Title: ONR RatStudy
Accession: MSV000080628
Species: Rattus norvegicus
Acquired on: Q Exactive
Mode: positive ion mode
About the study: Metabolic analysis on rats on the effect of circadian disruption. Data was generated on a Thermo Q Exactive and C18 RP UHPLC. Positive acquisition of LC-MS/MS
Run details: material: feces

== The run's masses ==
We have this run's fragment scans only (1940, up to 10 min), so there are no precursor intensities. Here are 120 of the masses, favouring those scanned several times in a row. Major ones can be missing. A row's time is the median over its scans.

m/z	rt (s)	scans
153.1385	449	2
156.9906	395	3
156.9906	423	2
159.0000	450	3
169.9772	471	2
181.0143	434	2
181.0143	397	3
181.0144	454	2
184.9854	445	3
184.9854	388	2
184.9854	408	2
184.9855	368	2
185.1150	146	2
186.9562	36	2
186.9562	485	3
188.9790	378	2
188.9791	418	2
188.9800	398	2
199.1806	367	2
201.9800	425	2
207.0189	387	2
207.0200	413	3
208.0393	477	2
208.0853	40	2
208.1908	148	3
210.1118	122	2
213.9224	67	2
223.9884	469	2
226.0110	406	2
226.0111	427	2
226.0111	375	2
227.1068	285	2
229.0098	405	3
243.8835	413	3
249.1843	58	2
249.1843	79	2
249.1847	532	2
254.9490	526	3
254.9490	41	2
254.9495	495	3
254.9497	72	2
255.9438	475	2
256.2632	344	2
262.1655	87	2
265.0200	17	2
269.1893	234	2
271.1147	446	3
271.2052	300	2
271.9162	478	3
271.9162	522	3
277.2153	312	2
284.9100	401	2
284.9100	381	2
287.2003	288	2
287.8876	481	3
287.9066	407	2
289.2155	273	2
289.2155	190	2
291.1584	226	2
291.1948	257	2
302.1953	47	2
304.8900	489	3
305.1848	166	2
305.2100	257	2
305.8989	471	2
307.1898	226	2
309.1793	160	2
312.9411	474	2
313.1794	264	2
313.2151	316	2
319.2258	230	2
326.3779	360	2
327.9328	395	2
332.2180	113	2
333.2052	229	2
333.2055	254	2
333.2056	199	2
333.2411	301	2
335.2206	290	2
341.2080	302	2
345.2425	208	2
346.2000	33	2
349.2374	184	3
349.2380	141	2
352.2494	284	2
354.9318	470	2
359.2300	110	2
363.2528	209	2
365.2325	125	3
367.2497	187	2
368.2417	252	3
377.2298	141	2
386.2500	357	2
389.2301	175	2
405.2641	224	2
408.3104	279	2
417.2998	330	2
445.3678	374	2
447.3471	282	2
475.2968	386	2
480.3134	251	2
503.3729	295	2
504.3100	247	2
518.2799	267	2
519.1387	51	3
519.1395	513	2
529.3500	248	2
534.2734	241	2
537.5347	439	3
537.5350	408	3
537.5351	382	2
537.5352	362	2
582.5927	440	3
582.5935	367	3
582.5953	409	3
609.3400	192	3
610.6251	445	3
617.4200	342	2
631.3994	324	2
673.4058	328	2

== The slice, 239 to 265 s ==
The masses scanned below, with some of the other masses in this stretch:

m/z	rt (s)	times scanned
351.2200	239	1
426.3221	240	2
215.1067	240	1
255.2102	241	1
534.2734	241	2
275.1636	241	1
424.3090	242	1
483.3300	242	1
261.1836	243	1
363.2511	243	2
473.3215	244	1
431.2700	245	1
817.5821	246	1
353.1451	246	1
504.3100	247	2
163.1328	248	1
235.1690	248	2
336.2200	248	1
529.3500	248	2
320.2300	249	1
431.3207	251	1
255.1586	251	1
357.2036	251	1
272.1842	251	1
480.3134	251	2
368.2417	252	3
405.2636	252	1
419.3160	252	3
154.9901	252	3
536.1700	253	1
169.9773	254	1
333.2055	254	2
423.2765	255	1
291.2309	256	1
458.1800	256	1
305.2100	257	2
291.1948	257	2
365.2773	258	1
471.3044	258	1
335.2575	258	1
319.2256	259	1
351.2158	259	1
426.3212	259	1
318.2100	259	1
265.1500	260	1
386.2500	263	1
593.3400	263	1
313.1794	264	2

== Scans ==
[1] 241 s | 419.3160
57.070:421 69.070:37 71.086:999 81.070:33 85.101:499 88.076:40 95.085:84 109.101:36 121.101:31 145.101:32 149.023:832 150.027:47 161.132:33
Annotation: Likely formula C26H42O4 ([M+H]+, ion C26H43O4+). (p = 0.96). Class: Benzene and substituted derivatives.
Assigned peaks: 57.070: C4H9+ | 71.086: C5H11+ | 85.101: C6H13+ | 95.085: C7H11+ | 149.023: C8H5O3+

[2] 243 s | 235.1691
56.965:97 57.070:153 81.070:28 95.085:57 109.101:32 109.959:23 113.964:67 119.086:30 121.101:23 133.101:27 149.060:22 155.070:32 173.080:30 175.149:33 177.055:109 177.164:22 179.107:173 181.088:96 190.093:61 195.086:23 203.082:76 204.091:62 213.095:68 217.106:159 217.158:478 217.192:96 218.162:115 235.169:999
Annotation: Likely formula C15H22O2 ([M+H]+, ion C15H23O2+).

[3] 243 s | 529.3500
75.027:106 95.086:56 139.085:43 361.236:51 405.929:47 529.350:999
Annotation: Best ion formula, uncertain: C30H50NaO6+. A better scan would help confirm this.

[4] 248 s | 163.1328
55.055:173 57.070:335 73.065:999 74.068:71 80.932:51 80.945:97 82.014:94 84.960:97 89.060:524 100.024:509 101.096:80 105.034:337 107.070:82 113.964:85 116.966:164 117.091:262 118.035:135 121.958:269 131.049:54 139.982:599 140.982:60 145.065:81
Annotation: [M+H]+ of C8H18O3, probably Diethylene glycol diethyl ether, CCOCCOCCOCC. (p = 0.70). Class: Organooxygen compounds.
Structure candidates for C8H18O3 [M+H]+, most likely first: Diethylene glycol diethyl ether, CCOCCOCCOCC: 70% | other: 30%
Assigned peaks: 55.055: C4H7+ | 57.070: C4H9+ | 73.065: C4H9O+ (loss of C4H10O2) | 89.060: C4H9O2+ (loss of C4H10O) | 101.096: C6H13O+ (loss of C2H6O2) | 107.070: C4H11O3+ (loss of C4H8) | 117.091: C6H13O2+ (loss of C2H6O)

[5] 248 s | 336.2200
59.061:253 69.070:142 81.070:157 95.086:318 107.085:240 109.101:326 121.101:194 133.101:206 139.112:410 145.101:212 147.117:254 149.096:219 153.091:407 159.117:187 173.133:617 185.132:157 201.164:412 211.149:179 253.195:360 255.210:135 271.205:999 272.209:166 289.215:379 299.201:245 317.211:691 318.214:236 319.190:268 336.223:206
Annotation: Low-mass fragments fit 173.133 C13H17+, 159.117 C12H15+, 147.117 C11H15+, 145.101 C11H13+, 133.101 C10H13+, 121.101 C9H13+, 109.101 C8H13+, 107.085 C8H11+, 95.086 C7H11+, 81.070 C6H9+, 69.070 C5H9+, 59.061 C2H7N2+. No confident formula. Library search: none.

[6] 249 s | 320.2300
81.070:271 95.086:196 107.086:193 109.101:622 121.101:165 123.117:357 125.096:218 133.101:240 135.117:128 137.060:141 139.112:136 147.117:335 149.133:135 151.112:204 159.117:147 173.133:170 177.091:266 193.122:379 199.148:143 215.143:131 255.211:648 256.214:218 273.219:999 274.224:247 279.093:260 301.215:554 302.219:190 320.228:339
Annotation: Ion formula C20H31O3+; adduct and structure open. The selected precursor is its M+1 isotope peak. (p = 0.96)

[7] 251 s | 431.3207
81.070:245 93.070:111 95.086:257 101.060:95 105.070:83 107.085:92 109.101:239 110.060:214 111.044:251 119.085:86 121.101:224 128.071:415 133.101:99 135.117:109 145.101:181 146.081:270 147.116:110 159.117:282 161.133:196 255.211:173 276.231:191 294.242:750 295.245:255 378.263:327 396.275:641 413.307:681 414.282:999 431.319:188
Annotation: Low-mass fragments fit 161.133 C12H17+, 159.117 C12H15+, 147.116 C11H15+, 146.081 C6H12NO3+, 145.101 C11H13+, 135.117 C10H15+, 133.101 C10H13+, 121.101 C9H13+, 119.085 C9H11+, 109.101 C8H13+, 107.085 C8H11+, 105.070 C8H9+, 95.086 C7H11+, 93.070 C7H9+, 81.070 C6H9+. No confident formula. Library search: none.

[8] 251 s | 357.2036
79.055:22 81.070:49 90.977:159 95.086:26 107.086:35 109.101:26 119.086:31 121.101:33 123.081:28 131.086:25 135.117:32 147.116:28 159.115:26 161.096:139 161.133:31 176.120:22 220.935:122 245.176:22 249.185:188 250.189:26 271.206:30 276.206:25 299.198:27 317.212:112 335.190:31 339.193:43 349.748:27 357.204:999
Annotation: Likely formula C20H30O4 ([M+Na]+, ion C20H30NaO4+). A better scan would help confirm this. (p = 0.76).
Assigned peaks: 79.055: C6H7+ | 81.070: C6H9+ | 95.086: C7H11+ | 107.086: C8H11+ | 109.101: C8H13+ | 119.086: C9H11+ | 121.101: C9H13+ | 123.081: C8H11O+ | 131.086: C10H11+ | 135.117: C10H15+ | 147.116: C11H15+ | 161.096: C11H13O+ | 161.133: C12H17+ | 176.120: C12H16O+• | 245.176: C13H25O4+ | 249.185: C16H25O2+ | 271.206: C19H27O+ (loss of CH3NaO3) | 299.198: C18H28NaO2+ (loss of C2H2O2) | 317.212: C20H29O3+ (loss of HNaO) | 339.193: C20H28NaO3+ (loss of H2O) | 357.204: C20H30NaO4+ (precursor)

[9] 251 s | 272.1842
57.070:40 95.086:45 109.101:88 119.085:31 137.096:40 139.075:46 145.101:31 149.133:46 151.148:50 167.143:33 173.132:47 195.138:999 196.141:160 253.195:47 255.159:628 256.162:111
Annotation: Likely formula C14H22O4 ([M+NH4]+, ion C14H26NO4+). (p = 0.97).
Structure candidates for C14H22O4 [M+NH4]+, most likely first: CCC1(C(C)C)OC(=O)C(=C(C)OC(C)=O)C1C: 16% | CC(C)(C)CC(C)(C)C1=CC(=O)OC1CC(=O)O: 6% | CCC1(CC)OC(=O)C(=C(C)OC(C)=O)C1(C)C: 5% | other: 73%
Assigned peaks: 95.086: C7H11+ | 109.101: C8H13+ | 139.075: C8H11O2+ | 149.133: C11H17+ | 151.148: C11H19+ | 173.132: C13H17+ | 195.138: C12H19O2+ (loss of C2H7NO2) | 255.159: C14H23O4+ (loss of NH3)

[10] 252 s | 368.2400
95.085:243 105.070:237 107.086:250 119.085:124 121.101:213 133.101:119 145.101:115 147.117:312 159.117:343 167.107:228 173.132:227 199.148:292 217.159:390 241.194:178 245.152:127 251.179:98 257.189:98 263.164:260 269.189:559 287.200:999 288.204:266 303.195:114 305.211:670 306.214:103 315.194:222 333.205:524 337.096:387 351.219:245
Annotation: Likely formula C20H30O5 ([M+NH4]+, ion C20H34NO5+). (p = 0.74).
Assigned peaks: 95.085: C7H11+ | 105.070: C8H9+ | 107.086: C8H11+ | 119.085: C9H11+ | 121.101: C9H13+ | 133.101: C10H13+ | 145.101: C11H13+ | 147.117: C11H15+ | 159.117: C12H15+ | 167.107: C10H15O2+ | 173.132: C13H17+ | 199.148: C15H19+ | 217.159: C15H21O+ | 241.194: C18H25+ | 251.179: C19H23+ | 257.189: C18H25O+ | 263.164: C16H23O3+ | 269.189: C19H25O+ | 287.200: C19H27O2+ | 303.195: C19H27O3+ | 305.211: C19H29O3+ (loss of CH5NO2) | 315.194: C20H27O3+ (loss of 2 H2O + NH3) | 333.205: C20H29O4+ (loss of H2O + NH3) | 351.219: C20H31O5+ (loss of NH3)

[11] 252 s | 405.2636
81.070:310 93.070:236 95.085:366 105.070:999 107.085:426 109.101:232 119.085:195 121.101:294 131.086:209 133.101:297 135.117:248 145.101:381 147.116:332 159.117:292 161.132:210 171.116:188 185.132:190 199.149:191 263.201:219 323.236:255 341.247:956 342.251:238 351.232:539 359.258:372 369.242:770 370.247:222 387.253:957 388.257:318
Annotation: Ion formula C24H37O5+; adduct and structure open. (p = 1.00).
Assigned peaks: 81.070: C6H9+ | 93.070: C7H9+ | 95.085: C7H11+ | 105.070: C8H9+ | 107.085: C8H11+ | 109.101: C8H13+ | 119.085: C9H11+ | 121.101: C9H13+ | 131.086: C10H11+ | 133.101: C10H13+ | 135.117: C10H15+ | 145.101: C11H13+ | 147.116: C11H15+ | 159.117: C12H15+ | 161.132: C12H17+ | 171.116: C13H15+ | 185.132: C14H17+ | 199.149: C15H19+ | 263.201: C17H27O2+ | 323.236: C23H31O+ | 341.247: C23H33O2+ (loss of CH2O2 + H2O) | 351.232: C24H31O2+ (loss of 3 H2O) | 359.258: C23H35O3+ (loss of CH2O2) | 369.242: C24H33O3+ (loss of 2 H2O) | 387.253: C24H35O4+ (loss of H2O)

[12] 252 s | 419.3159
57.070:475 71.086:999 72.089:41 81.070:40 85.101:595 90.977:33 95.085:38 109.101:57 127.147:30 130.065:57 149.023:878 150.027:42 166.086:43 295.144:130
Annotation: Likely formula C26H42O4 ([M+H]+, ion C26H43O4+). (p = 0.96). Class: Benzene and substituted derivatives.
Assigned peaks: 57.070: C4H9+ | 71.086: C5H11+ | 81.070: C6H9+ | 85.101: C6H13+ | 109.101: C8H13+ | 149.023: C8H5O3+

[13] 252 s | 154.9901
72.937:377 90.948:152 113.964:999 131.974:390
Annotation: Likely inorganic or metal-containing ion. (p = 0.80)

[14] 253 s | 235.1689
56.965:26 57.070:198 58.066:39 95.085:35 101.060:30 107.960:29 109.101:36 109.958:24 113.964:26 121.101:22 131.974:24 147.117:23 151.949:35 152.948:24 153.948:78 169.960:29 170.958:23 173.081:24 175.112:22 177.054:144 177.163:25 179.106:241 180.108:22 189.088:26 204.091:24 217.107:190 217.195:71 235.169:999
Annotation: Likely formula C15H22O2 ([M+H]+, ion C15H23O2+).

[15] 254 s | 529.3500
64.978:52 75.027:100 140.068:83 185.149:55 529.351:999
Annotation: Best ion formula, uncertain: C32H49O6+. A better scan would help confirm this.

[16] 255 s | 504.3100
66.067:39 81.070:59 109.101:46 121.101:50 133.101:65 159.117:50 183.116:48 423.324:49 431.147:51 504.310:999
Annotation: Tentatively CSCCNC(=O)CCC(C)C1CCC2C3C(O)CC4CC(O)CCC4(C)C3CC(O)C12C or a related isomer (C27H47NO4S, [M+Na]+). (p = 0.51). Class: Steroids and steroid derivatives. This ion alone may not settle the call.
Assigned peaks: 81.070: C6H9+ | 109.101: C8H13+ | 121.101: C9H13+ | 133.101: C10H13+ | 159.117: C12H15+ | 183.116: C14H15+ | 423.324: C27H44NaO2+ (loss of H3NO2S) | 504.310: C27H47NNaO4S+ (precursor)

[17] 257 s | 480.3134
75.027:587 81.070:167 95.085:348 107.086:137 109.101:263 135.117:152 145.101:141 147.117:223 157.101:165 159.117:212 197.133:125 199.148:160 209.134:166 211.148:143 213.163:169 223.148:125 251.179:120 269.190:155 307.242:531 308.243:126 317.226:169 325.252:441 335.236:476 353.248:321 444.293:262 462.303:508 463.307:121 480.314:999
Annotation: Likely formula C27H45NO4S ([M+H]+, ion C27H46NO4S+). (p = 0.89). Class: Steroids and steroid derivatives. A better scan would help confirm this.
Structure candidates for C27H45NO4S [M+H]+, most likely first: CSCCNC(=O)C=CC(C)C1CCC2C3C(O)C(O)C4CC(O)CCC4(C)C3CCC12C (in silico): 9% | CSCCNC(=O)CC=C(C)C1CCC2C3C(O)CC4CC(O)CCC4(C)C3CC(O)C12C (in silico): 4% | other: 87%
Assigned peaks: 75.027: C3H7S+ | 81.070: C6H9+ | 95.085: C7H11+ | 107.086: C8H11+ | 109.101: C8H13+ | 135.117: C10H15+ | 145.101: C11H13+ | 147.117: C11H15+ | 157.101: C12H13+ | 159.117: C12H15+ | 197.133: C15H17+ | 199.148: C15H19+ | 209.134: C16H17+ | 211.148: C16H19+ | 213.163: C16H21+ | 223.148: C17H19+ | 251.179: C19H23+ | 269.190: C19H25O+ | 317.226: C24H29+ | 325.252: C23H33O+ | 335.236: C24H31O+ | 353.248: C24H33O2+ | 444.293: C27H42NO2S+ (loss of 2 H2O) | 462.303: C27H44NO3S+ (loss of H2O) | 480.314: C27H46NO4S+ (precursor)

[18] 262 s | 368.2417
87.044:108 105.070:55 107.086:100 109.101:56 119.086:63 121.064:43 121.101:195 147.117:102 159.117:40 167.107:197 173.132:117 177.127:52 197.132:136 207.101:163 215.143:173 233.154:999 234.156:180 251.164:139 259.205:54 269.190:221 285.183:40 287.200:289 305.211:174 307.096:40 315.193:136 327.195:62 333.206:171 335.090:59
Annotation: Best ion formula, uncertain: C20H34NO5+. (p = 0.74).
Assigned peaks: 87.044: C4H7O2+ | 105.070: C8H9+ | 107.086: C8H11+ | 109.101: C8H13+ | 119.086: C9H11+ | 121.064: C8H9O+ | 121.101: C9H13+ | 147.117: C11H15+ | 159.117: C12H15+ | 167.107: C10H15O2+ | 173.132: C13H17+ | 177.127: C12H17O+ | 197.132: C15H17+ | 207.101: C12H15O3+ | 233.154: C15H21O2+ | 251.164: C15H23O3+ | 259.205: C18H27O+ | 269.190: C19H25O+ | 287.200: C19H27O2+ | 305.211: C19H29O3+ (loss of CH5NO2) | 315.193: C20H27O3+ (loss of 2 H2O + NH3) | 333.206: C20H29O4+ (loss of H2O + NH3)

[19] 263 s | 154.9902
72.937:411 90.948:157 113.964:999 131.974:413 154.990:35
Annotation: Likely inorganic or metal-containing ion. (p = 0.80)

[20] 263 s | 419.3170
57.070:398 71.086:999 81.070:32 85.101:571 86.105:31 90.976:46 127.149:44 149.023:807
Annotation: Likely formula C26H42O4 ([M+H]+, ion C26H43O4+). (p = 0.97). Class: Benzene and substituted derivatives.
Assigned peaks: 57.070: C4H9+ | 71.086: C5H11+ | 85.101: C6H13+ | 127.149: C9H19+ | 149.023: C8H5O3+

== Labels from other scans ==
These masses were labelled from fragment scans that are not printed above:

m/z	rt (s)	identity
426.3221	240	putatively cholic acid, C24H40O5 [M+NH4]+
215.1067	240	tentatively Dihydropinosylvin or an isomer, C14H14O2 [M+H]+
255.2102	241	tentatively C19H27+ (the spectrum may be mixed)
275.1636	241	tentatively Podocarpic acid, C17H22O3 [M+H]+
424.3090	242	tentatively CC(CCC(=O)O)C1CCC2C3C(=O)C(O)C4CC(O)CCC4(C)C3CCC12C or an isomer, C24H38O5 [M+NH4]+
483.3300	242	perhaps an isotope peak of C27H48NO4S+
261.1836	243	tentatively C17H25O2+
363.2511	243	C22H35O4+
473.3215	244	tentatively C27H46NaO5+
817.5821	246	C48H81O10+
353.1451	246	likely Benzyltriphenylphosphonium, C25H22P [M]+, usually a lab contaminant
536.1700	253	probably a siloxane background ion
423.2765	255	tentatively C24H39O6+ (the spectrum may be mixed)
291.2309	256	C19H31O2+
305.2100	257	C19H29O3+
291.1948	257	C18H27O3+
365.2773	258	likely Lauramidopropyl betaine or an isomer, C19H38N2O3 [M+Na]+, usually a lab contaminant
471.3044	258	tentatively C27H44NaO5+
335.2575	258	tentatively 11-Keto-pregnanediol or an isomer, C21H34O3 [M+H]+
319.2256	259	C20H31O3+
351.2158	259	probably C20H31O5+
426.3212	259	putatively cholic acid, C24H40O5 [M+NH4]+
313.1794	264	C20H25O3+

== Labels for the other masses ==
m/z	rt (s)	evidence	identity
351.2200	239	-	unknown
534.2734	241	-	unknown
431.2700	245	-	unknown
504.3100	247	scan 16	tentatively CSCCNC(=O)CCC(C)C1CCC2C3C(O)CC4CC(O)CCC4(C)C3CC(O)C12C or an isomer, C27H47NO4S [M+Na]+
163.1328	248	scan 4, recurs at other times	likely Diethylene glycol diethyl ether, C8H18O3 [M+H]+, usually a lab contaminant (perhaps background, or a peak's tail)
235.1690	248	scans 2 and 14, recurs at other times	probably C15H22O2 [M+H]+ (perhaps background, or a peak's tail)
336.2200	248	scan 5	unknown
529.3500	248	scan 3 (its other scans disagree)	tentatively C30H50NaO6+
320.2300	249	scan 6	perhaps an isotope peak of C20H31O3+
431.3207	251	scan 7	unknown
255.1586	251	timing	probably [M+H]+ of the molecule that gives 272.1842 (C14H22O4)
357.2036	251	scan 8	probably C20H30O4 [M+Na]+
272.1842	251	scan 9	probably C14H22O4 [M+NH4]+
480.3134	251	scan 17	probably C27H45NO4S [M+H]+
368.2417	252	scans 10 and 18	probably C20H30O5 [M+NH4]+
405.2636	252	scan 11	C24H37O5+
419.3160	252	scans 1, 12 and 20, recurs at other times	probably C26H42O4 [M+H]+ (perhaps background, or a peak's tail)
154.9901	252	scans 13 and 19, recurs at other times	probably an inorganic or metal-containing ion (perhaps background, or a peak's tail)
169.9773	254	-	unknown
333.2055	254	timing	probably [M+H-H2O]+ of the molecule that gives 368.2417 (C20H30O5)
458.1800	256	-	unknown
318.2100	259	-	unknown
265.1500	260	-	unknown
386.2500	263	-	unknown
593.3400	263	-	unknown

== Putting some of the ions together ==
- At 251 s, 2 masses probably come from one molecule, C14H22O4: 272.1842 [M+NH4]+ and 255.1586 [M+H]+.
- At 252 s, 2 masses probably come from one molecule, C20H30O5: 368.2417 [M+NH4]+ and 333.2055 [M+H-H2O]+.